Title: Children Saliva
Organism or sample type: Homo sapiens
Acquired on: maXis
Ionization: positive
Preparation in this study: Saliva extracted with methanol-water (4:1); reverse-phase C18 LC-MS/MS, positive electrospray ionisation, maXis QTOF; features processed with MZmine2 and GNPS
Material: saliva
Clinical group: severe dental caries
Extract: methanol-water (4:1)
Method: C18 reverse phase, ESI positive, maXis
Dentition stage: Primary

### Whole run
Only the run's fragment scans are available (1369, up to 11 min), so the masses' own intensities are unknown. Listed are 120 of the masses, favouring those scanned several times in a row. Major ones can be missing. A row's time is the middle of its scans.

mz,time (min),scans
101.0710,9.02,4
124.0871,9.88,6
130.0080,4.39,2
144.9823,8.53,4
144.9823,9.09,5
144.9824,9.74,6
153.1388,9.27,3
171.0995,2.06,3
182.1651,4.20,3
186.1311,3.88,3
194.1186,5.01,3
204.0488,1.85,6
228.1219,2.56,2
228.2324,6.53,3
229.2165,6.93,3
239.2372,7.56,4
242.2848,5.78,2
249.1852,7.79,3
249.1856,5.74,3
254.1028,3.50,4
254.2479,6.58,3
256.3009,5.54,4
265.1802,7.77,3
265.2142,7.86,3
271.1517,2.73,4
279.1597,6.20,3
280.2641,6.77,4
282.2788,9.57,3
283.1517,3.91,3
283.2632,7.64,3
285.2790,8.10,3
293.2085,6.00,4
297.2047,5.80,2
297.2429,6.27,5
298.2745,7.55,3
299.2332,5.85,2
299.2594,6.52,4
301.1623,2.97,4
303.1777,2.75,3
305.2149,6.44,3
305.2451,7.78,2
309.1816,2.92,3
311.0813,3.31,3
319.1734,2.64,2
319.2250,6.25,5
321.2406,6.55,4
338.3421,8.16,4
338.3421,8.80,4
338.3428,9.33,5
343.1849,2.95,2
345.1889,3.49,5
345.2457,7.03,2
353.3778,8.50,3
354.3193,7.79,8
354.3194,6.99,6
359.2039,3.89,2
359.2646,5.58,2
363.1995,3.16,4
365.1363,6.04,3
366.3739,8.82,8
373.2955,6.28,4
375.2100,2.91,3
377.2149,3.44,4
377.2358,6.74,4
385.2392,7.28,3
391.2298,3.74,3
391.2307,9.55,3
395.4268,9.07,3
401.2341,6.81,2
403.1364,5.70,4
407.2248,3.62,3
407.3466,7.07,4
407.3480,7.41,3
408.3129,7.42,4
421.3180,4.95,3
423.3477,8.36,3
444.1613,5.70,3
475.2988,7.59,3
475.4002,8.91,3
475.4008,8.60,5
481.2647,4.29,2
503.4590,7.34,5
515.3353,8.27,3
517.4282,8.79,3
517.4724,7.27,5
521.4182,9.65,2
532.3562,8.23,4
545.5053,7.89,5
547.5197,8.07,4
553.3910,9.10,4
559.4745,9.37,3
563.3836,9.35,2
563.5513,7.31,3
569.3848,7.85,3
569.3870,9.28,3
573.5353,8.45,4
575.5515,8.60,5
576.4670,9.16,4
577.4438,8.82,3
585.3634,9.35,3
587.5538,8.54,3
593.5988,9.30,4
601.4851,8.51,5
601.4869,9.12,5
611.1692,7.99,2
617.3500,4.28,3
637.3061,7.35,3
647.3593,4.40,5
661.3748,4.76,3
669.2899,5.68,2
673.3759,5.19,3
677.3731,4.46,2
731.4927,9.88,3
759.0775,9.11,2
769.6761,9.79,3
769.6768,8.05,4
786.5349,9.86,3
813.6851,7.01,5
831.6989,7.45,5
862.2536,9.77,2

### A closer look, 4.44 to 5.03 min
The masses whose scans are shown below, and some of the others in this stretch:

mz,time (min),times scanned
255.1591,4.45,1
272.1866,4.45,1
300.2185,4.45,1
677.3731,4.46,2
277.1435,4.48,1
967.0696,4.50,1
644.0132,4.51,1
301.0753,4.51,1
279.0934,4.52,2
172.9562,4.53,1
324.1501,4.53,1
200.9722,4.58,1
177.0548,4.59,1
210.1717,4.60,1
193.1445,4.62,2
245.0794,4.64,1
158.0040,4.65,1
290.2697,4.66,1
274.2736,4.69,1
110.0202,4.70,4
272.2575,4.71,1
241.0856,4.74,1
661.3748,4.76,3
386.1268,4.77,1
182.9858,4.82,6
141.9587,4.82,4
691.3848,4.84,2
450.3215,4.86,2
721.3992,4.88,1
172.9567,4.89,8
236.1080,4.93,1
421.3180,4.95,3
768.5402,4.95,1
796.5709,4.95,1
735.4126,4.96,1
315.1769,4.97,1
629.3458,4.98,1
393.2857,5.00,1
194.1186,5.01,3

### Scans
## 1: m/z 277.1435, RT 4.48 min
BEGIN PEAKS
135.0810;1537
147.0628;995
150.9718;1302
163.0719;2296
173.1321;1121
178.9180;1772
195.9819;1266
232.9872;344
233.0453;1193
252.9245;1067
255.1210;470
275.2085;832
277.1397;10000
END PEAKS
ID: Ion formula probably C14H22NaO4+. This ion alone may not settle the call.

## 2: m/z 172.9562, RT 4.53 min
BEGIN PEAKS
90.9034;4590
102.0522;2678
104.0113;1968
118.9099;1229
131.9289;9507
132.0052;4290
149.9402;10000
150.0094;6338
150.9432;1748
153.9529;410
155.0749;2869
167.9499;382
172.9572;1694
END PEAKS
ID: Reads as inorganic or metal-containing ion.

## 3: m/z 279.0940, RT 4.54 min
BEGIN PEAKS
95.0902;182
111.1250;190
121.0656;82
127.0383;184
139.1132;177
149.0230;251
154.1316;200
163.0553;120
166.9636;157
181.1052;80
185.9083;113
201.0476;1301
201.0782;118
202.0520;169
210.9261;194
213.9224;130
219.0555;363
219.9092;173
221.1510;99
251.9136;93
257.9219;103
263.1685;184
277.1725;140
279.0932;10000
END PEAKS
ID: [M+H]+ of C18H15OP; best candidate, uncertain: Triphenylphosphine oxide, O=P(c1ccccc1)(c1ccccc1)c1ccccc1.

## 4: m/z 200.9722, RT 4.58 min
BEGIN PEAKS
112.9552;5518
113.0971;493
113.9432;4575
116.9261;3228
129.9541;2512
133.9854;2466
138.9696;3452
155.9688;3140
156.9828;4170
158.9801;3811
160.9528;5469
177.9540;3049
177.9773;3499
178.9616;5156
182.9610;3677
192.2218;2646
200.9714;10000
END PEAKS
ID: Mass differences fit H2O to 182.9610, CO2 to 156.9828.

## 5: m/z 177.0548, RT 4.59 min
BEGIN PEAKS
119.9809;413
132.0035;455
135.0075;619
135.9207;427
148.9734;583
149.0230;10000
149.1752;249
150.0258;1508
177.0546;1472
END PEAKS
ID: [M+H-H2O]+ of C10H10O4; best candidate, uncertain: Monoethyl phthalate, CCOC(=O)c1ccccc1C(=O)O.
Peak assignments:
- 177.0546 precursor
- 149.0230 C8H5O3+
Structure candidates for C10H10O4 [M+H-H2O]+, most likely first:
- Monoethyl phthalate, CCOC(=O)c1ccccc1C(=O)O: 53%
- not listed: 47%

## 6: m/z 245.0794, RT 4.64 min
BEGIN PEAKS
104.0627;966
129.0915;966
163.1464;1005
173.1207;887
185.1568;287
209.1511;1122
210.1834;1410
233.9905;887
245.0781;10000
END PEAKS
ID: Ion formula probably C12H14NaO4+. This scan alone may not settle the call.

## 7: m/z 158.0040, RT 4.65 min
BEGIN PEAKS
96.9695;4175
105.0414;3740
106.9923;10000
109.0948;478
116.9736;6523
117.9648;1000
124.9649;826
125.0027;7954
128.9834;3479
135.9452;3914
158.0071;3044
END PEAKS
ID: Likely calcium adduct ion: CaC8H6O+.

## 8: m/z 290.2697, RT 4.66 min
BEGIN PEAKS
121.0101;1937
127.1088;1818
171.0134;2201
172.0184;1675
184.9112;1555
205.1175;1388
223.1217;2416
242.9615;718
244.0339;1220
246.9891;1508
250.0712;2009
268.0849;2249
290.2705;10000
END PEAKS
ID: Ion formula probably C16H36NO3+. This scan alone may not settle the call. Much of the strong signal is not assigned to this ion.

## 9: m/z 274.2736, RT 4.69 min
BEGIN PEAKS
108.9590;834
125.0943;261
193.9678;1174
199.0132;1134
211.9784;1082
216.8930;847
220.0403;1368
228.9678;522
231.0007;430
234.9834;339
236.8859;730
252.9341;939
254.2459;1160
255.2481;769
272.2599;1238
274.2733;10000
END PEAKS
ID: Ion formula probably C16H36NO2+. This scan alone may not settle the call.

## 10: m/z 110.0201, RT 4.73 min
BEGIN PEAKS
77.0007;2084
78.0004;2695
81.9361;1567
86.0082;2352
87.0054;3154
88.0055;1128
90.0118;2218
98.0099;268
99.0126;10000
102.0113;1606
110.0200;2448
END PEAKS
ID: Reads as inorganic or metal-containing ion. This scan alone may not settle the call.

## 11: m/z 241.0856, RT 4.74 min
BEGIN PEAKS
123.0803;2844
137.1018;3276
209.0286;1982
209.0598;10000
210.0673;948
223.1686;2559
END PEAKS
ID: Ion formula probably C15H13O3+.

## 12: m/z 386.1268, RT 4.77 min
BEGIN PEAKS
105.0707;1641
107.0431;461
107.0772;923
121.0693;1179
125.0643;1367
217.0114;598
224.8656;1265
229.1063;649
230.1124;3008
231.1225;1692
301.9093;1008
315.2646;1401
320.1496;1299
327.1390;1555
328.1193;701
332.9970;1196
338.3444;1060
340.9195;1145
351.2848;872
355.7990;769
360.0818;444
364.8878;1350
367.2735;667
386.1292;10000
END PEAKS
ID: Ion formula probably C18H20N5O3S+. This scan alone may not settle the call.

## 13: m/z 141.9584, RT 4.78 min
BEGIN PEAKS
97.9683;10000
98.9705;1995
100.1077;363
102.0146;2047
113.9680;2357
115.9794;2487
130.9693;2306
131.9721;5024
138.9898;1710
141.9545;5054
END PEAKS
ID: Reads as inorganic or metal-containing ion.

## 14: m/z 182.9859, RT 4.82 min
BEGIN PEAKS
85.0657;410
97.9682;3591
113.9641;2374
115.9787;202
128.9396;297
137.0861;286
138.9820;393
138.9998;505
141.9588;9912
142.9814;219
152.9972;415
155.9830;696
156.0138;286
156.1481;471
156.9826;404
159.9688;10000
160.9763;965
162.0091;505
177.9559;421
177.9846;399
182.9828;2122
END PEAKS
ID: Reads as inorganic or metal-containing ion.

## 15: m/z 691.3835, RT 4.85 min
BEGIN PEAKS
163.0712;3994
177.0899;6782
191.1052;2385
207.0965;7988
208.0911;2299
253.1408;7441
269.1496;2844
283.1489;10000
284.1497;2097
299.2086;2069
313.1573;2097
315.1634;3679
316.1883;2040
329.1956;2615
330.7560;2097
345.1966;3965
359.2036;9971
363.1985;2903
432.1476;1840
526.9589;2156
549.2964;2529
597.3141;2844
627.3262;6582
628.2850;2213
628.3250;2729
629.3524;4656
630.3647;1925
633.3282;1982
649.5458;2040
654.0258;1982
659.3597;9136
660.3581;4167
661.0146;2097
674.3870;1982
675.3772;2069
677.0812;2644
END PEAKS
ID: C42H51N4O5+; most likely C42H50N4O5 as [M+H]+. No structure assigned. This scan alone may not settle the call.
Peak assignments:
- 674.3870 C42H50N4O4+•
- 659.3597 C41H47N4O4+
- 633.3282 C40H45N2O5+
- 630.3647 C41H48N3O3+
- 629.3524 C40H45N4O3+
- 628.3250 C41H44N2O4+•
- 597.3141 C40H41N2O3+
- 549.2964 C37H41O4+
- 432.1476 C28H20N2O3+•
- 363.1985 C27H25N+•
- 345.1966 C23H25N2O+
- 329.1956 C18H25N4O2+
- 315.1634 C22H21NO+•
- 313.1573 C23H21O+
- 299.2086 C14H27N4O3+
- 283.1489 C22H19+
- 269.1496 C13H21N2O4+
- 253.1408 C12H19N3O3+•
- 207.0965 C7H15N2O5+
- 163.0712 C5H11N2O4+
Structure candidates for C42H50N4O5 [M+H]+, most likely first:
- CCC12CC3CC4(CN5CCC67C(=C(C(=O)OC)CC8(CCOC48)C56)Nc4ccccc47)CN4c5ccccc5C5(CCN(CC(O)C1O)C25)C34: 21%
- not listed: 79%

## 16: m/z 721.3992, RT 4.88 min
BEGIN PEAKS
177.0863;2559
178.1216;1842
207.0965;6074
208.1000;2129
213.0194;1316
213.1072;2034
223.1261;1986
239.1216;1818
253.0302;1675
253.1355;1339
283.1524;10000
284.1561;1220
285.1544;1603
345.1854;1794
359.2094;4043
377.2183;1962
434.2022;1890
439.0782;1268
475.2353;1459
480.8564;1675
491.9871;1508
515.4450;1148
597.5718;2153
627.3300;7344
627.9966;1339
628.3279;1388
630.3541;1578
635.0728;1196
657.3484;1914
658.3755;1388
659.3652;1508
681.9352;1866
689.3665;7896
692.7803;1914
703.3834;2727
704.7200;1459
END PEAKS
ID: Ion formula probably C43H53N4O6+. This scan alone may not settle the call.
Peak assignments:
- 703.3834 C43H51N4O5+
- 689.3665 C42H49N4O5+
- 439.0782 C24H13N3O6+•
- 377.2183 C19H29N4O4+
- 345.1854 C24H25O2+
- 213.1072 C6H17N2O6+
- 207.0965 C7H15N2O5+
- 178.1216 C11H16NO+
- 177.0863 C6H13N2O4+

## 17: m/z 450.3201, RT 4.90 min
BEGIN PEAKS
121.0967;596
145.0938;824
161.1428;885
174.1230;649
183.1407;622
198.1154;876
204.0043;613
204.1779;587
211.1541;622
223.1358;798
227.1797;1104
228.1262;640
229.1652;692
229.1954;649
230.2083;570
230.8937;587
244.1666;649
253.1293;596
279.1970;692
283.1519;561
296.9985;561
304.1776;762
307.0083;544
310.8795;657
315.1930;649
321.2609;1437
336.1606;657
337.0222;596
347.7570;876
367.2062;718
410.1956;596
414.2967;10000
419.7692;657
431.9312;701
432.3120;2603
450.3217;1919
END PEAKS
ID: Ion formula probably C26H44NO5+. This scan alone may not settle the call.

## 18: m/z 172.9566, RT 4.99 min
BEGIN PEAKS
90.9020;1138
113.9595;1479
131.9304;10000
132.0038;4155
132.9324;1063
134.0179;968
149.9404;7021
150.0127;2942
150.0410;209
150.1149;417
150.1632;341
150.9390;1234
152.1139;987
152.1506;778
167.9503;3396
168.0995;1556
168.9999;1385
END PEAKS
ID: Reads as inorganic or metal-containing ion.

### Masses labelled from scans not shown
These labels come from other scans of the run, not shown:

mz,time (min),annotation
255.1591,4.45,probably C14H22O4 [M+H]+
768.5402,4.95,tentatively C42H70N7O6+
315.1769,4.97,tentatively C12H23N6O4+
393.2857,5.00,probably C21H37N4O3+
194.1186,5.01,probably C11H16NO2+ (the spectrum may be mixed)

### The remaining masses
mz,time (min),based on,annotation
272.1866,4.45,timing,probably [M+NH4]+ of the molecule that gives 255.1591 (C14H22O4)
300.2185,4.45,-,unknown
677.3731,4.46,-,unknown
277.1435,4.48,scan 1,tentatively C14H22NaO4+
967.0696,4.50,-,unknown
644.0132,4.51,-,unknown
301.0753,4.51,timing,"probably [M+Na]+ of the molecule that gives 279.0934 (tentatively Triphenylphosphine oxide), usually a lab contaminant"
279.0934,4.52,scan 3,"tentatively Triphenylphosphine oxide, C18H15OP [M+H]+, usually a lab contaminant"
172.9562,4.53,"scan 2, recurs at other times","probably an inorganic or metal-containing ion (perhaps background, or a peak's tail)"
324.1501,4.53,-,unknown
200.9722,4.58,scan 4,unknown
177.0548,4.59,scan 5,"tentatively Monoethyl phthalate, C10H10O4 [M+H-H2O]+, usually a lab contaminant"
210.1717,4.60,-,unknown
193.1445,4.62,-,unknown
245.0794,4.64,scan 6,tentatively C12H14NaO4+
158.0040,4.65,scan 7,probably a calcium adduct ion
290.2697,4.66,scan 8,tentatively C16H36NO3+ (the spectrum may be mixed)
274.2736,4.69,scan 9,tentatively C16H36NO2+
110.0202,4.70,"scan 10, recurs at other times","probably an inorganic or metal-containing ion (perhaps background, or a peak's tail)"
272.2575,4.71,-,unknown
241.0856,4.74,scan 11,tentatively C15H13O3+
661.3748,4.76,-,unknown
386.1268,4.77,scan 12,tentatively C18H20N5O3S+
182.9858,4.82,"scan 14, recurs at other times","probably an inorganic or metal-containing ion (perhaps background, or a peak's tail)"
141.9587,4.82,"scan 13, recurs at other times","probably an inorganic or metal-containing ion (perhaps background, or a peak's tail)"
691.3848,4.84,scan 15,probably C42H50N4O5 [M+H]+
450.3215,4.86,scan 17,tentatively C26H44NO5+
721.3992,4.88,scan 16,tentatively C43H53N4O6+
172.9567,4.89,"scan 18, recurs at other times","probably an inorganic or metal-containing ion (perhaps background, or a peak's tail)"
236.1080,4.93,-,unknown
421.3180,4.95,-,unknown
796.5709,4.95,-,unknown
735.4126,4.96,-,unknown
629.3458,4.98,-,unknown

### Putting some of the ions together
- At 4.45 min, 2 masses probably come from one molecule, C14H22O4: 255.1591 [M+H]+ and 272.1866 [M+NH4]+.
- At 4.52 min, 2 masses probably come from one molecule, tentatively Triphenylphosphine oxide (C18H15OP), usually a lab contaminant: 279.0934 [M+H]+ and 301.0753 [M+Na]+.